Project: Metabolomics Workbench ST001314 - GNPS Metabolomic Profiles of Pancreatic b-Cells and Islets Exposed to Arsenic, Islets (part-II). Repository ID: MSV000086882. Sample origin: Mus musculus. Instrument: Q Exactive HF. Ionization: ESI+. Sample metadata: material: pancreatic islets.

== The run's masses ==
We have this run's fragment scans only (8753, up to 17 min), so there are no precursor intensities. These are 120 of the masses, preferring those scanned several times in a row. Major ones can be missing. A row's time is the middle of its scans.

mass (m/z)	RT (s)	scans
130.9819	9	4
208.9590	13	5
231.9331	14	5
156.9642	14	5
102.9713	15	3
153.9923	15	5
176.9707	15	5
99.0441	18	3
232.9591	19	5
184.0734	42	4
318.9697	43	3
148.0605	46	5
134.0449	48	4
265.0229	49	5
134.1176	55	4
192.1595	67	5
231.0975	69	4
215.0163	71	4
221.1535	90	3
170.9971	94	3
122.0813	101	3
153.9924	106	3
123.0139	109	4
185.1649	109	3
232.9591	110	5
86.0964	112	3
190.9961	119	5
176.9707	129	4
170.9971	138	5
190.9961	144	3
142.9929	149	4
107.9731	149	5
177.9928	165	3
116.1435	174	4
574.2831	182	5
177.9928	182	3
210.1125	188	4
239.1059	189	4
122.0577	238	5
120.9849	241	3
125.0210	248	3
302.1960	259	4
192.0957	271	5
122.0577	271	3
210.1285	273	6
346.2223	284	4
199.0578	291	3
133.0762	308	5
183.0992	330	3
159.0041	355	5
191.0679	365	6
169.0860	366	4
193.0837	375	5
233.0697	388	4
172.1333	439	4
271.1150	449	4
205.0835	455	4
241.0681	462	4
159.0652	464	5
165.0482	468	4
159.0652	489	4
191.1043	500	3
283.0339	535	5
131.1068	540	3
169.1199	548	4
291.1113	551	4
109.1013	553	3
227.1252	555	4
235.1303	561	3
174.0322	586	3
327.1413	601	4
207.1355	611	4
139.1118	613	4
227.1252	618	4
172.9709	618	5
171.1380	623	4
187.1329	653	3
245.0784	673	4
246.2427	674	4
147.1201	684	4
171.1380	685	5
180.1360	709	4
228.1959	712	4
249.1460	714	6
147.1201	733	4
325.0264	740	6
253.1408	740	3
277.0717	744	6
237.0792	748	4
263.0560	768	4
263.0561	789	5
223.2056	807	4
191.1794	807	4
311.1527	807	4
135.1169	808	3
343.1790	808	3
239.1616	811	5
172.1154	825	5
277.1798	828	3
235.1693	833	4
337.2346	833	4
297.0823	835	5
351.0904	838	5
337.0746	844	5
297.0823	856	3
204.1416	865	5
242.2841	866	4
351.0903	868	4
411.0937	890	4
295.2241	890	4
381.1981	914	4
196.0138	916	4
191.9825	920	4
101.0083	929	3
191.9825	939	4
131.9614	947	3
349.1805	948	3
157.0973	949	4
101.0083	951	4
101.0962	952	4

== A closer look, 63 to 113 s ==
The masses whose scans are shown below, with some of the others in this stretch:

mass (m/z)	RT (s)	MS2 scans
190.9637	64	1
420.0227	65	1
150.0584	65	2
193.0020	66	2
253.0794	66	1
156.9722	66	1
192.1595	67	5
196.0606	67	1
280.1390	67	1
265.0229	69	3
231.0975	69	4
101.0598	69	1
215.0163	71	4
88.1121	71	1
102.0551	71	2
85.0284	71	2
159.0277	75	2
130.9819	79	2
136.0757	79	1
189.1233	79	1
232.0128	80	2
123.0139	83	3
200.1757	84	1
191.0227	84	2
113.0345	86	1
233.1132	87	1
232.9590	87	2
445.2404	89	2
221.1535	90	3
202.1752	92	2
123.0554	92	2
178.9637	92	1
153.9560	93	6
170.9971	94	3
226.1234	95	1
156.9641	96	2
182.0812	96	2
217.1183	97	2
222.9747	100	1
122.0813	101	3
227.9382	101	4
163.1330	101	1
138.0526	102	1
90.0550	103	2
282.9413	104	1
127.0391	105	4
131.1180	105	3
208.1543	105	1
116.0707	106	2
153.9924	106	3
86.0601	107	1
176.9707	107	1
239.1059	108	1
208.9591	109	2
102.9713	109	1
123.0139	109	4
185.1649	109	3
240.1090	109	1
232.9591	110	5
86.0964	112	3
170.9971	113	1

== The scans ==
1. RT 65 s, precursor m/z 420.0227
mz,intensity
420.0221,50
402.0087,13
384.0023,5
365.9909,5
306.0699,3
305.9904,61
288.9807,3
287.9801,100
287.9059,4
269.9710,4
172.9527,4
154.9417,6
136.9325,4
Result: Level 4: C16H13F2N3O4S | [M+K]+.
Peak formulas, by exact mass: m/z 287.9801 C11H5F2KN3S+; m/z 365.9909 C16H7F2KN3OS+; m/z 384.0023 C16H9F2KN3O2S+; m/z 420.0221 C16H13F2KN3O4S+ precursor

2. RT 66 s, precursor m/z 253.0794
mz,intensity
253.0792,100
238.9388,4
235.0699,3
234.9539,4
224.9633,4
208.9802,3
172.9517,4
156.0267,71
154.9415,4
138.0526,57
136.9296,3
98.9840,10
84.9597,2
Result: Likely formula C9H14N2O5 ([M+Na]+, ion C9H14N2NaO5+). Likely class: Carboxylic acids and derivatives.
Possible structures for C9H14N2O5 [M+Na]+ (probability): Aspartyl-proline, NC(CC(=O)O)C(=O)N1CCCC1C(=O)O: 0.24; H-Pro-Asp-OH, O=C(O)CC(NC(=O)C1CCCN1)C(=O)O: 0.04; something else: 0.72
Peak formulas, by exact mass: m/z 138.0526 C5H9NNaO2+; m/z 156.0267 C4H7NNaO4+; m/z 253.0792 C9H14N2NaO5+ precursor

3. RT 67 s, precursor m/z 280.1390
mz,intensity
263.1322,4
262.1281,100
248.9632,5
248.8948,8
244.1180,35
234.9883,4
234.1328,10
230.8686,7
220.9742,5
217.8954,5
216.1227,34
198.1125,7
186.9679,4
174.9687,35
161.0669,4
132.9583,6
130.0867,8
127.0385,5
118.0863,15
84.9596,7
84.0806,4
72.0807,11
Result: Likely formula C11H21NO7 ([M+H]+, ion C11H22NO7+). Likely class: Carboxylic acids and derivatives.
Possible structures for C11H21NO7 [M+H]+ (probability): N-(1-Deoxy-1-fructosyl)valine, CC(C)C(NCC1(O)OC(CO)C(O)C1O)C(=O)O: 0.15; CC(C)C(NCC(=O)C(O)C(O)C(O)CO)C(=O)O: 0.08; N-(1-deoxy-fructopyranos-1-yl)-valine betaine, CC(C)C(NCC1(O)OCC(O)C(O)C1O)C(=O)O: 0.07; something else: 0.70
Peak formulas, by exact mass: m/z 72.0807 C4H10N+; m/z 118.0863 C5H12NO2+; m/z 127.0385 C6H7O3+; m/z 130.0867 C6H12NO2+; m/z 198.1125 C10H16NO3+; m/z 216.1227 C10H18NO4+; m/z 234.1328 C10H20NO5+; m/z 244.1180 C11H18NO5+; m/z 262.1281 C11H20NO6+

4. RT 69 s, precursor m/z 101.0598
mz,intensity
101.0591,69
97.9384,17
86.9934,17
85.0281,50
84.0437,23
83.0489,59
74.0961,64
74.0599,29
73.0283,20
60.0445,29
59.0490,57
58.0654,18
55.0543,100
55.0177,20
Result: Likely formula C5H8O2 ([M+H]+, ion C5H9O2+).
Possible structures for C5H8O2 [M+H]+ (probability): Acetylacetone, CC(=O)CC(C)=O: 0.29; 4-Oxopentanal, CC(=O)CCC=O: 0.10; Glutaraldehyde, O=CCCCC=O: 0.09; something else: 0.52
Peak formulas, by exact mass: m/z 55.0177 C3H3O+; m/z 55.0543 C4H7+; m/z 59.0490 C3H7O+; m/z 73.0283 C3H5O2+; m/z 83.0489 C5H7O+; m/z 85.0281 C4H5O2+; m/z 101.0591 C5H9O2+ precursor

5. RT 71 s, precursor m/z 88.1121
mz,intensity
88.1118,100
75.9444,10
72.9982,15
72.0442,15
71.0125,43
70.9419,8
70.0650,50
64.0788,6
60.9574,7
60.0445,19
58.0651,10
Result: Likely formula C5H13N ([M+H]+, ion C5H14N+).

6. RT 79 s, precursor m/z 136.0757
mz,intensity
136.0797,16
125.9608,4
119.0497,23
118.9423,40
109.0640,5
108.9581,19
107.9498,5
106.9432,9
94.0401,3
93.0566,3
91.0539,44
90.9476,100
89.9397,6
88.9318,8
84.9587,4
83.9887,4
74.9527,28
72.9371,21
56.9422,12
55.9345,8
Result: Ion formula C8H10NO+; adduct and structure open. May be an in-source fragment.

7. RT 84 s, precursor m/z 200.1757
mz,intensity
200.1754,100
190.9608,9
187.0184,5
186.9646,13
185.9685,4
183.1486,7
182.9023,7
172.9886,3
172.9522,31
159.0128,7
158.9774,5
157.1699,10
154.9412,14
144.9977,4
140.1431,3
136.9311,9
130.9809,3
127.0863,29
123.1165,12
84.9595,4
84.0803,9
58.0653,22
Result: Likely formula C10H21N3O ([M+H]+, ion C10H22N3O+).

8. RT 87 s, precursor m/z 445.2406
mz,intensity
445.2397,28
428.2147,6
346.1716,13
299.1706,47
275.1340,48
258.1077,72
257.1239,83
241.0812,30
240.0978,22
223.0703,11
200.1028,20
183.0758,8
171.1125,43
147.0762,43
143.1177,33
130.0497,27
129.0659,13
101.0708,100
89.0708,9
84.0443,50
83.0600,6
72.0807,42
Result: Likely formula C18H32N6O7 ([M+H]+, ion C18H33N6O7+). Likely class: Polypeptides.
Possible structures for C18H32N6O7 [M+H]+ (probability): CC(NC(=O)C(N)C(C)C)C(=O)NC(CCC(N)=O)C(=O)NC(CCC(N)=O)C(=O)O (in silico): 0.13; something else: 0.87
Peak formulas, by exact mass: m/z 72.0807 C4H10N+; m/z 83.0600 C4H7N2+; m/z 84.0443 C4H6NO+; m/z 89.0708 C3H9N2O+; m/z 101.0708 C4H9N2O+; m/z 129.0659 C5H9N2O2+; m/z 130.0497 C5H8NO3+; m/z 143.1177 C7H15N2O+; m/z 147.0762 C5H11N2O3+; m/z 171.1125 C8H15N2O2+; m/z 183.0758 C8H11N2O3+; m/z 200.1028 C8H14N3O3+; m/z 223.0703 C10H11N2O4+; m/z 240.0978 C10H14N3O4+; m/z 241.0812 C10H13N2O5+; m/z 257.1239 C10H17N4O4+; m/z 258.1077 C10H16N3O5+; m/z 275.1340 C10H19N4O5+; m/z 299.1706 C13H23N4O4+; m/z 346.1716 C13H24N5O6+; m/z 428.2147 C18H30N5O7+; m/z 445.2397 C18H33N6O7+ precursor

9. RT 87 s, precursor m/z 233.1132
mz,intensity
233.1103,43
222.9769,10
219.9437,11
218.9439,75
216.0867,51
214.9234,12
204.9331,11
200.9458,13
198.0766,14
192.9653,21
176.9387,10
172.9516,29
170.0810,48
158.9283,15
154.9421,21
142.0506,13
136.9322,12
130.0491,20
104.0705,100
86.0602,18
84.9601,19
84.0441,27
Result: Likely formula C9H16N2O5 ([M+H]+, ion C9H17N2O5+). Likely class: Carboxylic acids and derivatives.
Possible structures for C9H16N2O5 [M+H]+ (probability): gamma-Glutamyl-GABA, NC(CCC(=O)NCCCC(=O)O)C(=O)O: 0.20; CC(CNC(=O)CCC(N)C(=O)O)C(=O)O: 0.11; something else: 0.69
Peak formulas, by exact mass: m/z 84.0441 C4H6NO+; m/z 86.0602 C4H8NO+; m/z 104.0705 C4H10NO2+; m/z 130.0491 C5H8NO3+; m/z 142.0506 C6H8NO3+; m/z 170.0810 C8H12NO3+; m/z 198.0766 C9H12NO4+; m/z 216.0867 C9H14NO5+; m/z 233.1103 C9H17N2O5+ precursor

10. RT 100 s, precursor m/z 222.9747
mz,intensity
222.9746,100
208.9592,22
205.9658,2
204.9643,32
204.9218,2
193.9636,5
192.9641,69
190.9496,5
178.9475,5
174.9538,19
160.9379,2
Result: Likely inorganic or metal-containing ion.

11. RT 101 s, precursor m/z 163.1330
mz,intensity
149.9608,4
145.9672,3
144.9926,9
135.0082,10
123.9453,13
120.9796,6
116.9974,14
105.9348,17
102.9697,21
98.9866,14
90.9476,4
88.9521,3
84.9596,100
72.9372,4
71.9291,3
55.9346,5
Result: Likely inorganic or metal-containing ion.

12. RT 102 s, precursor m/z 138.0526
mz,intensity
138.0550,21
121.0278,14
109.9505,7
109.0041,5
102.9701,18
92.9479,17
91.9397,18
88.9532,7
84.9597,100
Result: Best ion formula, uncertain: C5H9NNaO2+. This ion alone may not settle the call. Much of the strong signal is not assigned to this ion.

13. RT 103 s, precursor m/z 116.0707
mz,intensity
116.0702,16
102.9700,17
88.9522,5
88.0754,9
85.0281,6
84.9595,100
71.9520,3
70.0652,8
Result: Ion formula C5H10NO2+; adduct and structure open. Much of the strong signal is not assigned to this ion.

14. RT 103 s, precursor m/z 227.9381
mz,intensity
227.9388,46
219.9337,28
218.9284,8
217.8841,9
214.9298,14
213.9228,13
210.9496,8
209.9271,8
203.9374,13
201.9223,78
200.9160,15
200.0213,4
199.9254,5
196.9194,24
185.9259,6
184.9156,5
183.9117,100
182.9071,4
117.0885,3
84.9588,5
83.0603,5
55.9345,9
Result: Likely iron adduct ion: FeC6H5N2O2Cl+.

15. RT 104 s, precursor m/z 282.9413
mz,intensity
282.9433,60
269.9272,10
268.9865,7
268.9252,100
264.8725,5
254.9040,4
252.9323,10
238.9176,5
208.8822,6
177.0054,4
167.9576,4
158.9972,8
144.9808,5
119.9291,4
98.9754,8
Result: Likely inorganic or metal-containing ion.

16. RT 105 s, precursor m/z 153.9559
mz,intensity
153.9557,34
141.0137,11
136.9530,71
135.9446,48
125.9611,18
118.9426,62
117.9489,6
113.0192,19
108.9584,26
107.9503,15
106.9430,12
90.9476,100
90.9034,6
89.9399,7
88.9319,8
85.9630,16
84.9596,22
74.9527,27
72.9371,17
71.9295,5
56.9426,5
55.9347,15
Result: Likely inorganic or metal-containing ion.

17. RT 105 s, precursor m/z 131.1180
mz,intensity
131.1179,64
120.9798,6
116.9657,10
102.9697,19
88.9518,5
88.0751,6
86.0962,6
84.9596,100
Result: Likely inorganic or metal-containing ion.

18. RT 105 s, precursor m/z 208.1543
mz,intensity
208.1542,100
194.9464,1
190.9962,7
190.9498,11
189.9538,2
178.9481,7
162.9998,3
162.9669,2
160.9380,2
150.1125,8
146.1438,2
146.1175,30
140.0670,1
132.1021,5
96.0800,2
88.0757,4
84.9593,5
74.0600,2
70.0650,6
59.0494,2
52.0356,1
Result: Best ion formula, uncertain: C9H22NO4+.
Peak formulas, by exact mass: m/z 59.0494 C3H7O+; m/z 70.0650 C4H8N+; m/z 74.0600 C3H8NO+; m/z 88.0757 C4H10NO+; m/z 96.0800 C6H10N+; m/z 132.1021 C6H14NO2+; m/z 146.1175 C7H16NO2+; m/z 150.1125 C6H16NO3+; m/z 208.1542 C9H22NO4+ precursor

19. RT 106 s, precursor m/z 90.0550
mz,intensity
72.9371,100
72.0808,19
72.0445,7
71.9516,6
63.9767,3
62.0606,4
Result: Ion formula C3H8NO2+; adduct and structure open. Much of the strong signal is not assigned to this ion.

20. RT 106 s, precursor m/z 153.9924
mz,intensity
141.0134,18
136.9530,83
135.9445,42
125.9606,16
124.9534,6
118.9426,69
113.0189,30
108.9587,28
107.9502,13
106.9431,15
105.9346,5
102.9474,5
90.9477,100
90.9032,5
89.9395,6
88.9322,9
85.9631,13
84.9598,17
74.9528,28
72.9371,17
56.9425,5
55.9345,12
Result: Likely inorganic or metal-containing ion.

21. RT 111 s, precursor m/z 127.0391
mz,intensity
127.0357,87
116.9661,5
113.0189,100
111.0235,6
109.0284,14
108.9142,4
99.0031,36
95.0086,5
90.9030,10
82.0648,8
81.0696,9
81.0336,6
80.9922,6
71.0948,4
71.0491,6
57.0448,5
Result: Neutral losses: H2O to 109.0284.

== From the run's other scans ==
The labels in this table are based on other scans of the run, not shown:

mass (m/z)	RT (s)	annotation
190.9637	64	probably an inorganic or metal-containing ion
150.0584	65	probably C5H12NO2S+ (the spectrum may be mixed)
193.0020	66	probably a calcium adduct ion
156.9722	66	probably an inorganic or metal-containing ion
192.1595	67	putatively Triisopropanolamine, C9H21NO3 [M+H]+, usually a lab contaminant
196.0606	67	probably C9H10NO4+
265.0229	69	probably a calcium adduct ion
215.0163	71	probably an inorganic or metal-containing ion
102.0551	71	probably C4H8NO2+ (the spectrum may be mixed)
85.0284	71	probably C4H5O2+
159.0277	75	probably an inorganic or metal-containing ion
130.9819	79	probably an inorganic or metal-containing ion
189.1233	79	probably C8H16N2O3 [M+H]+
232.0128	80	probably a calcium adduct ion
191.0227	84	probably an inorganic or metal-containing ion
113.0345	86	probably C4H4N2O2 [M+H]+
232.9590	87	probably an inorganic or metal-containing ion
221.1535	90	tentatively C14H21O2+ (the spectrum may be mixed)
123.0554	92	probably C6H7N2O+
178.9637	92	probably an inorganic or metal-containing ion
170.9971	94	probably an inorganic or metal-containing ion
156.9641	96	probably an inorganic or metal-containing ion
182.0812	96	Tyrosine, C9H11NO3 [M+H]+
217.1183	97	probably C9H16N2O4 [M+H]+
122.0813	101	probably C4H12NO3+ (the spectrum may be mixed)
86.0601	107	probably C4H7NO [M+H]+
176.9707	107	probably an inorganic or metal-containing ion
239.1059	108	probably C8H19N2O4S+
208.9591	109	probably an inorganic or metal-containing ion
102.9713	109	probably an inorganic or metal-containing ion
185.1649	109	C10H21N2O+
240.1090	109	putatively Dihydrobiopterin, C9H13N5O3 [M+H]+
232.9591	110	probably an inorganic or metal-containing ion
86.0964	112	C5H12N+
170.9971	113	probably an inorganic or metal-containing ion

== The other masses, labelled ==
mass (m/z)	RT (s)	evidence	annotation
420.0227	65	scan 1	probably C16H13F2N3O4S [M+K]+
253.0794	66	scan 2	probably C9H14N2O5 [M+Na]+
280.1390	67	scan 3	probably C11H21NO7 [M+H]+
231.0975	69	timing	probably [M+H]+ of the molecule that gives 253.0794 (C9H14N2O5)
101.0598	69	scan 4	probably C5H8O2 [M+H]+
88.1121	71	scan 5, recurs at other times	probably C5H13N [M+H]+ (perhaps background, or a peak's tail)
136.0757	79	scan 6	probably C8H10NO+
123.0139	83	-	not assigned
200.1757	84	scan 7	probably C10H21N3O [M+H]+
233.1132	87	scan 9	probably C9H16N2O5 [M+H]+
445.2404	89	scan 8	probably C18H32N6O7 [M+H]+
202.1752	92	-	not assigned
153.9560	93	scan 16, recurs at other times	probably an inorganic or metal-containing ion (perhaps background, or a peak's tail)
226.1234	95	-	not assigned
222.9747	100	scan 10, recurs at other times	probably an inorganic or metal-containing ion (perhaps background, or a peak's tail)
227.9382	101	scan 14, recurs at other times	probably an iron adduct ion (perhaps background, or a peak's tail)
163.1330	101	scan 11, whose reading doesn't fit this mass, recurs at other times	not assigned (perhaps background, or a peak's tail)
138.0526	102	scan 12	tentatively C5H9NNaO2+ (the spectrum may be mixed)
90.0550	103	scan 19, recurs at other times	probably C3H8NO2+ (the spectrum may be mixed) (perhaps background, or a peak's tail)
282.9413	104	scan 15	probably an inorganic or metal-containing ion
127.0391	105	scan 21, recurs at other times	not assigned (perhaps background, or a peak's tail)
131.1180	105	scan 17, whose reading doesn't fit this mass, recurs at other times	not assigned (perhaps background, or a peak's tail)
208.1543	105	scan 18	tentatively C9H22NO4+
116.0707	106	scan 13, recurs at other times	probably C5H10NO2+ (the spectrum may be mixed) (perhaps background, or a peak's tail)
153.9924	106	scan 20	probably an inorganic or metal-containing ion
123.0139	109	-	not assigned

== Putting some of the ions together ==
- At 66 s, 2 masses probably come from one molecule, C9H14N2O5: 253.0794 [M+Na]+ and 231.0975 [M+H]+.